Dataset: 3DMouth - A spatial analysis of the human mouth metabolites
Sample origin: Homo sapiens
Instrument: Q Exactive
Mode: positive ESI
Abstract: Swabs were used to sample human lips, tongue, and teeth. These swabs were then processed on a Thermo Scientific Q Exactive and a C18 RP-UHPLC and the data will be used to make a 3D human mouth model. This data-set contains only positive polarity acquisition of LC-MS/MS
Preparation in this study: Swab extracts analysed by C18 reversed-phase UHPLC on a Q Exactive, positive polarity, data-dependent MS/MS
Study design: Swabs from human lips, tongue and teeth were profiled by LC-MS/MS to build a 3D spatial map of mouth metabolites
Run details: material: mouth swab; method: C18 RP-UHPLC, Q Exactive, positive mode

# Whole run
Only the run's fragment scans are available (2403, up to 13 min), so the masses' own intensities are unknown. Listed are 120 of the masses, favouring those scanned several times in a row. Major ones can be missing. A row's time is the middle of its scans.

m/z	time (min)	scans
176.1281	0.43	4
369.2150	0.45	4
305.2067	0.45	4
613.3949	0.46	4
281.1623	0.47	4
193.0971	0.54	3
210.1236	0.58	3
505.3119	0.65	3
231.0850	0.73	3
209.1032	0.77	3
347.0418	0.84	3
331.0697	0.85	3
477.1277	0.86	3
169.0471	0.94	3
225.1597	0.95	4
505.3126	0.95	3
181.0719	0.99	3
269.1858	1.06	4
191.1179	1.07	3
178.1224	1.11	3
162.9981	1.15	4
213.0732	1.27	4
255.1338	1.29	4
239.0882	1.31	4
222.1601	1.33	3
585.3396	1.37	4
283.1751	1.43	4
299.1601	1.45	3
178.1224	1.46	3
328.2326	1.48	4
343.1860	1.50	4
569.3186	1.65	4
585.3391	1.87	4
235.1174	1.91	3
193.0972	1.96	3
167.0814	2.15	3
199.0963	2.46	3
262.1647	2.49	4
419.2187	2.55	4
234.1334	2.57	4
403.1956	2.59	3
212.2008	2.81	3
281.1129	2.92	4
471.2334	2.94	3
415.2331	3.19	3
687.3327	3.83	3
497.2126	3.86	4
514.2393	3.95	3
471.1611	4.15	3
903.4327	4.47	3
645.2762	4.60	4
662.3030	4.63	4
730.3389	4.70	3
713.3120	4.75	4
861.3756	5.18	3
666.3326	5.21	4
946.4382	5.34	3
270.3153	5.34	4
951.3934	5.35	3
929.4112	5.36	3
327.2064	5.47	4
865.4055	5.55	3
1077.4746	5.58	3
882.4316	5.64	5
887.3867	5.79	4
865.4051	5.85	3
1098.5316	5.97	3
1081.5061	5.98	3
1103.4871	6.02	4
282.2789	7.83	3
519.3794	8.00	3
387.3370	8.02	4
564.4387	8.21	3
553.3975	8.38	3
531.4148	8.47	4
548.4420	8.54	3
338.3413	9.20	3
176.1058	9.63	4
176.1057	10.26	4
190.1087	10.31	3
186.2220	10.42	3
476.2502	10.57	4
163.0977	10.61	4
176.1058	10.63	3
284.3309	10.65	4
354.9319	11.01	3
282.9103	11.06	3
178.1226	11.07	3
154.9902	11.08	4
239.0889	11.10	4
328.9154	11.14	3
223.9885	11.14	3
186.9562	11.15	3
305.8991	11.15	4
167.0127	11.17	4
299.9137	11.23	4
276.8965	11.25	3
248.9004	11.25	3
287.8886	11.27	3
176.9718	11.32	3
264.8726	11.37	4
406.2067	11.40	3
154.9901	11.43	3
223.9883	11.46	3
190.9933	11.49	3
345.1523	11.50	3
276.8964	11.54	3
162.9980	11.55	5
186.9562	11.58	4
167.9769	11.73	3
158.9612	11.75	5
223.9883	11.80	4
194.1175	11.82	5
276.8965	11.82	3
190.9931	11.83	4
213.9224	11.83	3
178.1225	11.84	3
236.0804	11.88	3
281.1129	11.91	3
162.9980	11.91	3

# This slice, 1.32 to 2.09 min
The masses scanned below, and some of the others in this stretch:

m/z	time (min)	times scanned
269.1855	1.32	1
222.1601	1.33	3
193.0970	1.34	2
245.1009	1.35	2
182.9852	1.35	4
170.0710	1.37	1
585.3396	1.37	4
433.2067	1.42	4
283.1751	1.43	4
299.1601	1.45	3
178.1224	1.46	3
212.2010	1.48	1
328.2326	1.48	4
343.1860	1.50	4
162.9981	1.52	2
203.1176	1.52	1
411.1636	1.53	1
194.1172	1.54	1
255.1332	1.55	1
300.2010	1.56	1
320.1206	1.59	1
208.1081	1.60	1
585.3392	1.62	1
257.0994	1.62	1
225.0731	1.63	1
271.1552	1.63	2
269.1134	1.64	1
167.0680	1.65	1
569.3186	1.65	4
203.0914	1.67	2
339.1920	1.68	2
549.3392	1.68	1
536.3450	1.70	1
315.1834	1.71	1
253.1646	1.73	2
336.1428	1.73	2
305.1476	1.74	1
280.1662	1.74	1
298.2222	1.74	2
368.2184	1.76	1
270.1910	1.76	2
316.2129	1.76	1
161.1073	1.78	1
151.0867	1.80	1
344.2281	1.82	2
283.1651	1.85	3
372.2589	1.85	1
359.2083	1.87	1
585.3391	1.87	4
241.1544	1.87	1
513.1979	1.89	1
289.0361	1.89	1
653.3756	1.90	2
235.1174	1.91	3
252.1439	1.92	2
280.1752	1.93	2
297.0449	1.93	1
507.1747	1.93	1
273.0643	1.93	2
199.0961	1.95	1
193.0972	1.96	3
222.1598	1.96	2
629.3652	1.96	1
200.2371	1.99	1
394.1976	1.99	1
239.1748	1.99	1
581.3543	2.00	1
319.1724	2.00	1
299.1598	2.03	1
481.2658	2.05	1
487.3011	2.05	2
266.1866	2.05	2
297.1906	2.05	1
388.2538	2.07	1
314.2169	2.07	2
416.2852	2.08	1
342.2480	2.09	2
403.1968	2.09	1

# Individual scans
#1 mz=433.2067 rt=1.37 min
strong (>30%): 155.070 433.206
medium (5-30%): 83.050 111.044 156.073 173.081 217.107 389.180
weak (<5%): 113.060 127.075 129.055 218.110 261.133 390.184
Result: [M+H]+ of C20H32O10; best candidate, uncertain: 1,4,7,14,17,20-hexaoxacyclohexacosane-8,13,21,26-tetrone, O=C1CCCCC(=O)OCCOCCOC(=O)CCCCC(=O)OCCOCCO1. Confidence 0.67.
Candidates for C20H32O10 [M+H]+, with the chance of each:
1,4,7,14,17,20-hexaoxacyclohexacosane-8,13,21,26-tetrone, O=C1CCCCC(=O)OCCOCCOC(=O)CCCCC(=O)OCCOCCO1: 0.67
other: 0.33
Peaks:
83.050 C5H7O+
111.044 C6H7O2+
127.075 C7H11O2+
129.055 C6H9O3+
217.107 C10H17O5+
389.180 C18H29O9+ (loss of C2H4O)
433.206 C20H33O10+ (precursor)

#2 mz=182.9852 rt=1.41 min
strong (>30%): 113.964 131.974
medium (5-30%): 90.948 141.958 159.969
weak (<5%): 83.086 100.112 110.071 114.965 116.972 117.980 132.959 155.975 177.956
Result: Likely inorganic or metal-containing ion. Confidence 0.80.

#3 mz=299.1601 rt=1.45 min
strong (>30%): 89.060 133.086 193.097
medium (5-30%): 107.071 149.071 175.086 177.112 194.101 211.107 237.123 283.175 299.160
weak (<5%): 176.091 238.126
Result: By mass alone: 89.060 C4H9O2+. Commonly read as 89.060 (polyethylene glycol unit), though other structures fit. Formula candidates: C14H23N2O5+, score 0.23. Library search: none.

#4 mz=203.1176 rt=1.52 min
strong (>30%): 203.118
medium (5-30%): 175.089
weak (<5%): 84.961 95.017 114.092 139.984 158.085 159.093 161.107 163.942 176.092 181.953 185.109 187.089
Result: Composition C12H15N2O+; not identified further. A better scan would help confirm this. Confidence 0.95.
Peaks:
114.092 C6H12NO+ (loss of C6H3N)
159.093 C10H11N2+ (loss of C2H4O)
161.107 C10H13N2+ (loss of C2H2O)
175.089 C10H11N2O+ (loss of C2H4)
185.109 C12H13N2+ (loss of H2O)
203.118 C12H15N2O+ (precursor)

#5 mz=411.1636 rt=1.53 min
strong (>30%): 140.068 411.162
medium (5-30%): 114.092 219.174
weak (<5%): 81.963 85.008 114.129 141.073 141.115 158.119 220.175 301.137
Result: Composition C18H28NaO9+; not identified further. Another ion of the same compound would help confirm this.

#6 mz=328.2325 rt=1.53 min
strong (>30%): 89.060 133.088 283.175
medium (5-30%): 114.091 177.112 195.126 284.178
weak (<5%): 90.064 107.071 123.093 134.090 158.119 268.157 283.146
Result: [M+NH4]+ of C14H30O7; best candidate, uncertain: CCOCCOCCOCCOCCOCCOCCO. Confidence 0.62. Class: Organooxygen compounds.
Candidates for C14H30O7 [M+NH4]+, with the chance of each:
CCOCCOCCOCCOCCOCCOCCO: 0.62
other: 0.38
Peaks:
89.060 C4H9O2+
133.088 C6H13O3+
177.112 C8H17O4+
283.175 C12H27O7+ (loss of C2H7N)

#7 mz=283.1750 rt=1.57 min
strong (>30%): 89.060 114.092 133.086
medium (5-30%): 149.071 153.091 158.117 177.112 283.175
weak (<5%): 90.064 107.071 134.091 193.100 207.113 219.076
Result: Likely Hexaethylene glycol, OCCOCCOCCOCCOCCOCCO (C12H26O7, [M+H]+). Confidence 0.88. Class: Organooxygen compounds.
Candidates for C12H26O7 [M+H]+, with the chance of each:
Hexaethylene glycol, OCCOCCOCCOCCOCCOCCO: 0.88
other: 0.12
Peaks:
89.060 C4H9O2+ (piece *CCOCCO)
133.086 C6H13O3+ (piece *CCOCCOCCO)
153.091 C9H13O2+
177.112 C8H17O4+ (piece *CCOCCOCCOCCO)
283.175 C12H27O7+ (precursor)

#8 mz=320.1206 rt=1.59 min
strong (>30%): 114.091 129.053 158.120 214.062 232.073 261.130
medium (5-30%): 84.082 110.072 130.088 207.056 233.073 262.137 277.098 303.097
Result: Losses from the precursor: NH3 to 303.097. By mass alone: 84.082 C5H10N+. Formula: undetermined. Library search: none.

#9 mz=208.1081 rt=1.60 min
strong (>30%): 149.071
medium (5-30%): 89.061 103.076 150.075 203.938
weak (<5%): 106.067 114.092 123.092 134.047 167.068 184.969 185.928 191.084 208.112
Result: Likely formula C10H13N3O2 ([M+H]+, ion C10H14N3O2+). Confidence 0.73.
Peaks:
103.076 C5H11O2+ (loss of C5H3N3)
149.071 C8H9N2O+ (loss of C2H5NO)

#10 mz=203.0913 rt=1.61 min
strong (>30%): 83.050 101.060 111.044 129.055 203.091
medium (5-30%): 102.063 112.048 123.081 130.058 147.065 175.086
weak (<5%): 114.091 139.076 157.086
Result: Likely formula C9H14O5 ([M+H]+, ion C9H15O5+). Confidence 0.72.
Candidates, with the chance of each:
6-(2,3-dihydroxypropoxy)-6-oxohexanoic acid, O=C(O)CCCCC(=O)OCC(O)CO as [M+H-H2O]+: 0.09
6-(oxiran-2-ylmethoxy)-6-oxohexanoic acid, O=C(O)CCCCC(=O)OCC1CO1 as [M+H]+: 0.03
O=C1CCCCC(=O)OCC(O)CO1 as [M+H]+ (in silico): 0.03
other: 0.85
Peaks:
83.050 C5H7O+ (loss of C4H8O4)
101.060 C5H9O2+ (loss of C4H6O3)
111.044 C6H7O2+ (loss of C3H8O3)
123.081 C8H11O+ (loss of CH4O4)
129.055 C6H9O3+ (loss of C3H6O2)
147.065 C6H11O4+ (loss of C3H4O)
157.086 C8H13O3+ (loss of CH2O2)
203.091 C9H15O5+ (precursor)

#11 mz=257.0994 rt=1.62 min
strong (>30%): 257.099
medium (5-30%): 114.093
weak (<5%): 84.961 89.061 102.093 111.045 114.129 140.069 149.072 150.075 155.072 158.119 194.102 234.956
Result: Composition C10H18NaO6+; not identified further. Another ion of the same compound would help confirm this.

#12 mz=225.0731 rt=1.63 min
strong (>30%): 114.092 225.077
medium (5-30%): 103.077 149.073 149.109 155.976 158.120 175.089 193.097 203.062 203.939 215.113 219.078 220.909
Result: Appears at about the same time as scan 10, and the two masses fit one molecule, C9H14O5, as [M+H]+ there and [M+Na]+ here. That would make the ion C9H14NaO5+.

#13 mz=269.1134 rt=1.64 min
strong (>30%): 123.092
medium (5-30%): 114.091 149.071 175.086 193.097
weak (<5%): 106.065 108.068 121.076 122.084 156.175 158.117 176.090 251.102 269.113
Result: Best ion formula, uncertain: C12H17N2O5+. Confidence 0.64.
Peaks:
114.091 C6H12NO+ (loss of C6H5NO4)
123.092 C7H11N2+ (loss of C5H6O5)
149.071 C8H9N2O+ (loss of C4H8O4)
175.086 C10H11N2O+ (loss of C2H6O4)
193.097 C10H13N2O2+ (loss of C2H4O3)
269.113 C12H17N2O5+ (precursor)

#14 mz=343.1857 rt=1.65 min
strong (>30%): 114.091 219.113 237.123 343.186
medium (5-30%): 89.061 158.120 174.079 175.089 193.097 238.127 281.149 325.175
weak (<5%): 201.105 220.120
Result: Best ion formula, uncertain: C16H27N2O6+. Confidence 0.59.
Peaks:
89.061 C4H9O2+
114.091 C6H12NO+
158.120 C8H16NO2+ (loss of C8H11NO4)
175.089 C10H11N2O+
193.097 C10H13N2O2+ (loss of C6H14O4)
220.120 C9H18NO5+ (loss of C7H9NO)
237.123 C12H17N2O3+ (loss of C4H10O3)
281.149 C14H21N2O4+ (loss of C2H6O2)
325.175 C16H25N2O5+ (loss of H2O)
343.186 C16H27N2O6+ (precursor)

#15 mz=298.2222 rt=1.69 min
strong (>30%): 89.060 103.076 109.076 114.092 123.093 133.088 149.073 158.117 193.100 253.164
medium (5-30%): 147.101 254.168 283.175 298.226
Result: Best ion formula, uncertain: C13H32NO6+. Confidence 0.57.
Peaks:
89.060 C4H9O2+
103.076 C5H11O2+
133.088 C6H13O3+
147.101 C7H15O3+
158.117 C8H16NO2+
253.164 C11H25O6+ (loss of C2H7N)
298.226 C13H32NO6+ (precursor)

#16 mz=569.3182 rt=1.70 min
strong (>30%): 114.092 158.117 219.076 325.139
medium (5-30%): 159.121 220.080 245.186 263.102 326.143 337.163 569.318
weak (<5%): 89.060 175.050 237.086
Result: Best ion formula, uncertain: C27H45N4O9+. Confidence 0.50.
Peaks:
114.092 C6H12NO+
158.117 C8H16NO2+
219.076 C11H11N2O3+
245.186 C12H25N2O3+
569.318 C27H45N4O9+ (precursor)

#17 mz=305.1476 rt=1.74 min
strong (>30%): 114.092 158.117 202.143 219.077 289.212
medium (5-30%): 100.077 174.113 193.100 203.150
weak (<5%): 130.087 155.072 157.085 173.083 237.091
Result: Formula candidates: C16H21N2O4+, score 0.18. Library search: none.

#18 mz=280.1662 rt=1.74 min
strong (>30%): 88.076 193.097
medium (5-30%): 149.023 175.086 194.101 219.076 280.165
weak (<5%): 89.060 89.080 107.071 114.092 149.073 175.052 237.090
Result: Best ion formula, uncertain: C14H22N3O3+. Confidence 0.52.
Peaks:
88.076 C4H10NO+ (loss of C10H12N2O2)
114.092 C6H12NO+ (loss of C8H10N2O2)
149.023 C8H5O3+ (loss of C6H17N3)
175.086 C10H11N2O+ (loss of C4H11NO2)
193.097 C10H13N2O2+ (loss of C4H9NO)
280.165 C14H22N3O3+ (precursor)

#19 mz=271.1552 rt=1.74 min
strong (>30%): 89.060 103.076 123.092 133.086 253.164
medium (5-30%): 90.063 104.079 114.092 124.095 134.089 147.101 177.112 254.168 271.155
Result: Likely formula C15H18N4O ([M+H]+, ion C15H19N4O+). Confidence 0.75.
Candidates for C15H18N4O [M+H]+, with the chance of each:
1,3-bis(5-amino-2-methylphenyl)urea, Cc1ccc(N)cc1NC(=O)Nc1cc(N)ccc1C: 0.34
1,3-bis(3-amino-4-methylphenyl)urea, Cc1ccc(NC(=O)Nc2ccc(C)c(N)c2)cc1N: 0.12
1,3-bis(3-amino-2-methylphenyl)urea, Cc1c(N)cccc1NC(=O)Nc1cccc(N)c1C: 0.05
other: 0.49
Peaks:
114.092 C6H12NO+ (loss of C9H7N3)
123.092 C7H11N2+ (loss of C8H8N2O)
271.155 C15H19N4O+ (precursor)

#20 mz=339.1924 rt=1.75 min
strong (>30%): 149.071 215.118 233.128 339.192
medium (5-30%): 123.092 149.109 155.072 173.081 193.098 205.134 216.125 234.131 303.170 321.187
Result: Likely formula C17H26N2O5 ([M+H]+, ion C17H27N2O5+). A better scan would help confirm this. Confidence 0.74.
Peaks:
123.092 C7H11N2+
149.071 C8H9N2O+ (loss of C9H18O4)
149.109 C9H13N2+ (loss of C8H14O5)
193.098 C10H13N2O2+ (loss of C7H14O3)
205.134 C12H17N2O+ (loss of C5H10O4)
216.125 C10H18NO4+ (loss of C7H9NO)
233.128 C13H17N2O2+ (loss of C4H10O3)
303.170 C17H23N2O3+ (loss of 2 H2O)
339.192 C17H27N2O5+ (precursor)

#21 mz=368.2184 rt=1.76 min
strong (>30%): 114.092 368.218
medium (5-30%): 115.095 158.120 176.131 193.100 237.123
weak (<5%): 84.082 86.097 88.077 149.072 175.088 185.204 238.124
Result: By mass alone: 158.120 C8H16NO2+. Formula candidates: C18H30N3O5+, score 0.30. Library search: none.

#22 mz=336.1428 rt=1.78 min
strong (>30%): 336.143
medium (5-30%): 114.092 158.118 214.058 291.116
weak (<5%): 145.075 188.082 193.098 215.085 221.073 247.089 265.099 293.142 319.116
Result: Reads as calcium adduct ion (CaC17H28O2S+). Confidence 0.55.

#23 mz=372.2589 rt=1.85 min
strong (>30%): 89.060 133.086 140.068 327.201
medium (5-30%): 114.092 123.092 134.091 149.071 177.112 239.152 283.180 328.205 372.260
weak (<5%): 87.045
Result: Likely formula C16H34O8 ([M+NH4]+, ion C16H38NO8+). A better scan would help confirm this. Confidence 0.88.
Candidates for C16H34O8 [M+NH4]+, with the chance of each:
CCOCCOCCOCCOCCOCCOCCOCCO: 0.16
other: 0.84
Peaks:
89.060 C4H9O2+
133.086 C6H13O3+
177.112 C8H17O4+
327.201 C14H31O8+ (loss of C2H7N)
372.260 C16H38NO8+ (precursor)

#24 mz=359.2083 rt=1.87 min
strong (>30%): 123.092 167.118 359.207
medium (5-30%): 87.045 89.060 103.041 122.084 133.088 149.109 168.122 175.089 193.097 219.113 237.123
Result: By mass alone: 89.060 C4H9O2+, 87.045 C4H7O2+. Formula candidates: C19H27N4O3+, score 0.20. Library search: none.

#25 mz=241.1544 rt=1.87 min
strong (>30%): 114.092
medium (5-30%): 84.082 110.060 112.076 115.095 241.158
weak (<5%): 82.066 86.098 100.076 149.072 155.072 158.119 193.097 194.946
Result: Likely formula C12H20N2O3 ([M+H]+, ion C12H21N2O3+). Confidence 0.86.
Peaks:
84.082 C5H10N+ (loss of C7H11NO3)
110.060 C6H8NO+ (loss of C6H13NO2)
112.076 C6H10NO+ (loss of C6H11NO2)
114.092 C6H12NO+ (loss of C6H9NO2)

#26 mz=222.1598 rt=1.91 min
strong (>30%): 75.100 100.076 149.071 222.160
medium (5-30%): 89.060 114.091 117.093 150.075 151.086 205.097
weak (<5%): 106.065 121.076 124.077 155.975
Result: Likely formula C12H19N3O ([M+H]+, ion C12H20N3O+). Confidence 0.86.
Candidates for C12H19N3O [M+H]+, with the chance of each:
3-(5-amino-2-methylphenyl)-1,1-diethylurea, CCN(CC)C(=O)Nc1cc(N)ccc1C: 0.05
3-(3-amino-4-methylphenyl)-1,1-diethylurea, CCN(CC)C(=O)Nc1ccc(C)c(N)c1: 0.05
3-(3-amino-2-methylphenyl)-1,1-diethylurea, CCN(CC)C(=O)Nc1cccc(N)c1C: 0.04
other: 0.86
Peaks:
100.076 C5H10NO+ (loss of C7H10N2)
106.065 C7H8N+ (loss of C5H12N2O)
114.091 C6H12NO+ (loss of C6H8N2)
121.076 C7H9N2+ (loss of C5H11NO)
124.077 C7H10NO+ (loss of C5H10N2)
149.071 C8H9N2O+ (loss of C4H11N)
151.086 C8H11N2O+ (loss of C4H9N)
222.160 C12H20N3O+ (precursor)

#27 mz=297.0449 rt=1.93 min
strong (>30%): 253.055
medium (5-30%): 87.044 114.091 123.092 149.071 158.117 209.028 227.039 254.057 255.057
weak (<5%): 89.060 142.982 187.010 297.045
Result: Losses from the precursor: CO2 to 253.055. By mass alone: 87.044 C4H7O2+. Formula candidates: C12H14N2O3PS+, score 0.39. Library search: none.

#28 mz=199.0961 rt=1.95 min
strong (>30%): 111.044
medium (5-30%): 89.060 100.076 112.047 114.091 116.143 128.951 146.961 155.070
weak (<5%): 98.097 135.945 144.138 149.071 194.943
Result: Composition C10H15O4+; not identified further. A better scan would help confirm this. Confidence 0.97.
Peaks:
89.060 C4H9O2+ (loss of C6H6O2)
111.044 C6H7O2+ (loss of C4H8O2)

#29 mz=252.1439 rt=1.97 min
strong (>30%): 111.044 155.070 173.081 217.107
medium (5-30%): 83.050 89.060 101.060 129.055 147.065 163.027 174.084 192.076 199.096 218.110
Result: Tentatively 6-[2-(2-hydroxyethoxy)ethoxy]-6-oxohexanoic acid, O=C(O)CCCCC(=O)OCCOCCO or a related isomer (C10H18O6, [M+NH4]+). Confidence 0.52.
Candidates for C10H18O6 [M+NH4]+, with the chance of each:
6-[2-(2-hydroxyethoxy)ethoxy]-6-oxohexanoic acid, O=C(O)CCCCC(=O)OCCOCCO: 0.41
bis(2-hydroxyethyl) hexanedioate, O=C(CCCCC(=O)OCCO)OCCO: 0.22
bis(2-hydroxyethyl) 3-methylpentanedioate, CC(CC(=O)OCCO)CC(=O)OCCO: 0.04
other: 0.33
Peaks:
83.050 C5H7O+
89.060 C4H9O2+ (loss of C6H13NO4)
101.060 C5H9O2+ (loss of C5H13NO4)
111.044 C6H7O2+
129.055 C6H9O3+
147.065 C6H11O4+ (loss of C4H11NO2)
199.096 C10H15O4+ (loss of 2 H2O + NH3)
217.107 C10H17O5+ (loss of H2O + NH3)

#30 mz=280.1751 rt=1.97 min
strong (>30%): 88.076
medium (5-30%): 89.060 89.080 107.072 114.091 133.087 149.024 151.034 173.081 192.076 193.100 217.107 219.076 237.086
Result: Best ion formula, uncertain: C12H26NO6+. A better scan would help confirm this. Confidence 0.73.
Peaks:
89.060 C4H9O2+ (loss of C8H17NO4)
107.072 C4H11O3+ (loss of C8H15NO3)
133.087 C6H13O3+ (loss of C6H13NO3)
217.107 C10H17O5+

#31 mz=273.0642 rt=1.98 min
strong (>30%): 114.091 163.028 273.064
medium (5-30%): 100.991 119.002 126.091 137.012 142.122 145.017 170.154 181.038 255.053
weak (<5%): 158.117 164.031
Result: Formula candidates: C9H13N4O4S+, score 0.12. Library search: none.

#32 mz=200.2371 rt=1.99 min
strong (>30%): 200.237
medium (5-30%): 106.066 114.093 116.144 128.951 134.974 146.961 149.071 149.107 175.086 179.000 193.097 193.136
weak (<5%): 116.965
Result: Best ion formula, uncertain: C13H30N+.

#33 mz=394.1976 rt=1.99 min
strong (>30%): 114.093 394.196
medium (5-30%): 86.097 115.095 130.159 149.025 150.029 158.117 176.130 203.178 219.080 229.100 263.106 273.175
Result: By mass alone: 130.159 C8H20N+, 86.097 C5H12N+. Commonly read as 86.097 (leucine or isoleucine immonium), though other structures fit. Formula candidates: C19H28N3O6+, score 0.15. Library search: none.

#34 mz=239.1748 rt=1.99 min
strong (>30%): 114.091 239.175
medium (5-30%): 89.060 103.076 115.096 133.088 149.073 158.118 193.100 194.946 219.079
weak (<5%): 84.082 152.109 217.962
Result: By mass alone: 89.060 C4H9O2+. Formula candidates: C13H23N2O2+, score 0.25. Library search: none.

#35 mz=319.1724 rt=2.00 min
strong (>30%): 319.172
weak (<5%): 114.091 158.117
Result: Composition C13H28NaO7+; not identified further. Another ion of the same compound would help confirm this.

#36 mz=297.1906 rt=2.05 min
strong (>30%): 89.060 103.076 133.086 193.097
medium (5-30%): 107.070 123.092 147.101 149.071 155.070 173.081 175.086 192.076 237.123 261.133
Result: Tentatively hexaethylene glycol monomethyl ether, COCCOCCOCCOCCOCCOCCO or a related isomer (C13H28O7, [M+H]+). Confidence 0.51. Class: Organooxygen compounds.
Candidates for C13H28O7 [M+H]+, with the chance of each:
hexaethylene glycol monomethyl ether, COCCOCCOCCOCCOCCOCCO: 0.43
other: 0.57
Peaks:
89.060 C4H9O2+
103.076 C5H11O2+ (loss of C8H18O5)
107.070 C4H11O3+ (loss of C9H18O4)
133.086 C6H13O3+ (loss of C7H16O4)
147.101 C7H15O3+ (loss of C6H14O4)

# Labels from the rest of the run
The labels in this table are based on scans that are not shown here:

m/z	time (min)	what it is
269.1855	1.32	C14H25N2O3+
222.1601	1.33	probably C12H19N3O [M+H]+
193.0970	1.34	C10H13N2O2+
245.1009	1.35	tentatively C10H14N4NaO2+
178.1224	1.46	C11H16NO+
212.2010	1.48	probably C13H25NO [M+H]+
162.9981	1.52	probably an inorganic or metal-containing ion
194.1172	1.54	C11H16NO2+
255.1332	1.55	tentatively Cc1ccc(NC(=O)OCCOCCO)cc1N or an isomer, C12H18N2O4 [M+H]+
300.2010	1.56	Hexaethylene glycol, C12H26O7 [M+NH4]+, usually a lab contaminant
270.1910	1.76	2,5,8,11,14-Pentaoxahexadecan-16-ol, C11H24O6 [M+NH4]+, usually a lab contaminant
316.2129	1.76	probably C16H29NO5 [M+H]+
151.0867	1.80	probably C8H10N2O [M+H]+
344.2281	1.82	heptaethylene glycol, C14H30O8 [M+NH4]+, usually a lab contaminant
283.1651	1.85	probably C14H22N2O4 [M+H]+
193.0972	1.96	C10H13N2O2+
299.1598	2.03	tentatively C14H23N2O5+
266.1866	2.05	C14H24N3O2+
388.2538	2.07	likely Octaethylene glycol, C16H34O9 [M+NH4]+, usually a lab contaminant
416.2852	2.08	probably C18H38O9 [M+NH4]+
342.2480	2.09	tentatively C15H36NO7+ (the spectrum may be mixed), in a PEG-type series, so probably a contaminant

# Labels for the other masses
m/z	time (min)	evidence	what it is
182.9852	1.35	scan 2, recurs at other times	probably an inorganic or metal-containing ion (perhaps background, or a peak's tail)
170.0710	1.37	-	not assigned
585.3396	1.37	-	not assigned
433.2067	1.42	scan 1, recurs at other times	tentatively 1,4,7,14,17,20-hexaoxacyclohexacosane-8,13,21,26-tetrone, C20H32O10 [M+H]+, usually a lab contaminant (perhaps background, or a peak's tail)
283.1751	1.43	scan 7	likely Hexaethylene glycol, C12H26O7 [M+H]+, usually a lab contaminant
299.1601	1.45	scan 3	not assigned
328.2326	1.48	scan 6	tentatively CCOCCOCCOCCOCCOCCOCCO, C14H30O7 [M+NH4]+, usually a lab contaminant
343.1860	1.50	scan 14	tentatively C16H27N2O6+
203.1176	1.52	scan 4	probably C12H15N2O+
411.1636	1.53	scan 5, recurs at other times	probably C18H28NaO9+ (perhaps background, or a peak's tail)
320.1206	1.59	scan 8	not assigned
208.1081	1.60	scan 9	probably C10H13N3O2 [M+H]+
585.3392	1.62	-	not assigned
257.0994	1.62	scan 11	probably C10H18NaO6+
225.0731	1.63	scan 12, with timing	probably [M+Na]+ of the molecule that gives 203.0914 (C9H14O5)
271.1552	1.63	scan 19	probably C15H18N4O [M+H]+
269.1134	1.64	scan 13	tentatively C12H17N2O5+
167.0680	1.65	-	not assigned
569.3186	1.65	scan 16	tentatively C27H45N4O9+
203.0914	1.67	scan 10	probably C9H14O5 [M+H]+
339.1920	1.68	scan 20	probably C17H26N2O5 [M+H]+
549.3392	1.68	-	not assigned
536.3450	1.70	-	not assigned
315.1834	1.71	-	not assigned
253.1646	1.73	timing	probably [M+H]+ of the molecule that gives 270.1910 (2,5,8,11,14-Pentaoxahexadecan-16-ol), usually a lab contaminant
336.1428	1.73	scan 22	probably a calcium adduct ion
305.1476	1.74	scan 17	not assigned
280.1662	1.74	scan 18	tentatively C14H22N3O3+
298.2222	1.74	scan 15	tentatively C13H32NO6+, in a PEG-type series, so probably a contaminant
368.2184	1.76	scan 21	not assigned
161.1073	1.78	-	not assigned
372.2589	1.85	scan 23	probably C16H34O8 [M+NH4]+
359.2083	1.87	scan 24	not assigned
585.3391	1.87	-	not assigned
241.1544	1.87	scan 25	probably C12H20N2O3 [M+H]+
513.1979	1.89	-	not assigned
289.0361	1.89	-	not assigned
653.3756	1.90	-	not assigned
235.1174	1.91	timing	probably [M+H]+ of the molecule that gives 252.1439 (C10H18O6), usually a lab contaminant
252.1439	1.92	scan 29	tentatively 6-[2-(2-hydroxyethoxy)ethoxy]-6-oxohexanoic acid or an isomer, C10H18O6 [M+NH4]+, usually a lab contaminant
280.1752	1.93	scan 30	tentatively C12H26NO6+
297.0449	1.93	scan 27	not assigned
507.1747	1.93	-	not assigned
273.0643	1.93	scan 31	not assigned
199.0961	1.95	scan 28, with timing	probably [M+H-2H2O]+ of the molecule that gives 252.1439 (C10H18O6), usually a lab contaminant
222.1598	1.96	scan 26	probably C12H19N3O [M+H]+
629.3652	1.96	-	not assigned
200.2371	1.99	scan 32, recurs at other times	tentatively C13H30N+ (perhaps background, or a peak's tail)
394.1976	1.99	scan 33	not assigned
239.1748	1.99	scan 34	not assigned
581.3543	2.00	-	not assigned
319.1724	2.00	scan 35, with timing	probably [M+Na]+ of the molecule that gives 297.1906 (tentatively hexaethylene glycol monomethyl ether or an isomer), usually a lab contaminant
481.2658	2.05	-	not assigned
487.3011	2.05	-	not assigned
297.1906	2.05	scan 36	tentatively hexaethylene glycol monomethyl ether or an isomer, C13H28O7 [M+H]+, usually a lab contaminant
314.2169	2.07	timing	probably [M+NH4]+ of the molecule that gives 297.1906 (tentatively hexaethylene glycol monomethyl ether or an isomer), usually a lab contaminant
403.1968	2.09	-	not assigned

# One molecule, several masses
- At 1.67 min, 2 masses probably come from one molecule, C9H14O5: 203.0914 [M+H]+ and 225.0731 [M+Na]+.
- At 1.76 min, 2 masses probably come from one molecule, 2,5,8,11,14-Pentaoxahexadecan-16-ol (C11H24O6), usually a lab contaminant: 270.1910 [M+NH4]+ and 253.1646 [M+H]+.
- At 1.92 min, 3 masses probably come from one molecule, tentatively 6-[2-(2-hydroxyethoxy)ethoxy]-6-oxohexanoic acid or an isomer (C10H18O6), usually a lab contaminant: 252.1439 [M+NH4]+, 235.1174 [M+H]+ and 199.0961 [M+H-2H2O]+.
- At 2.05 min, 3 masses probably come from one molecule, tentatively hexaethylene glycol monomethyl ether or an isomer (C13H28O7), usually a lab contaminant: 297.1906 [M+H]+, 319.1724 [M+Na]+ and 314.2169 [M+NH4]+.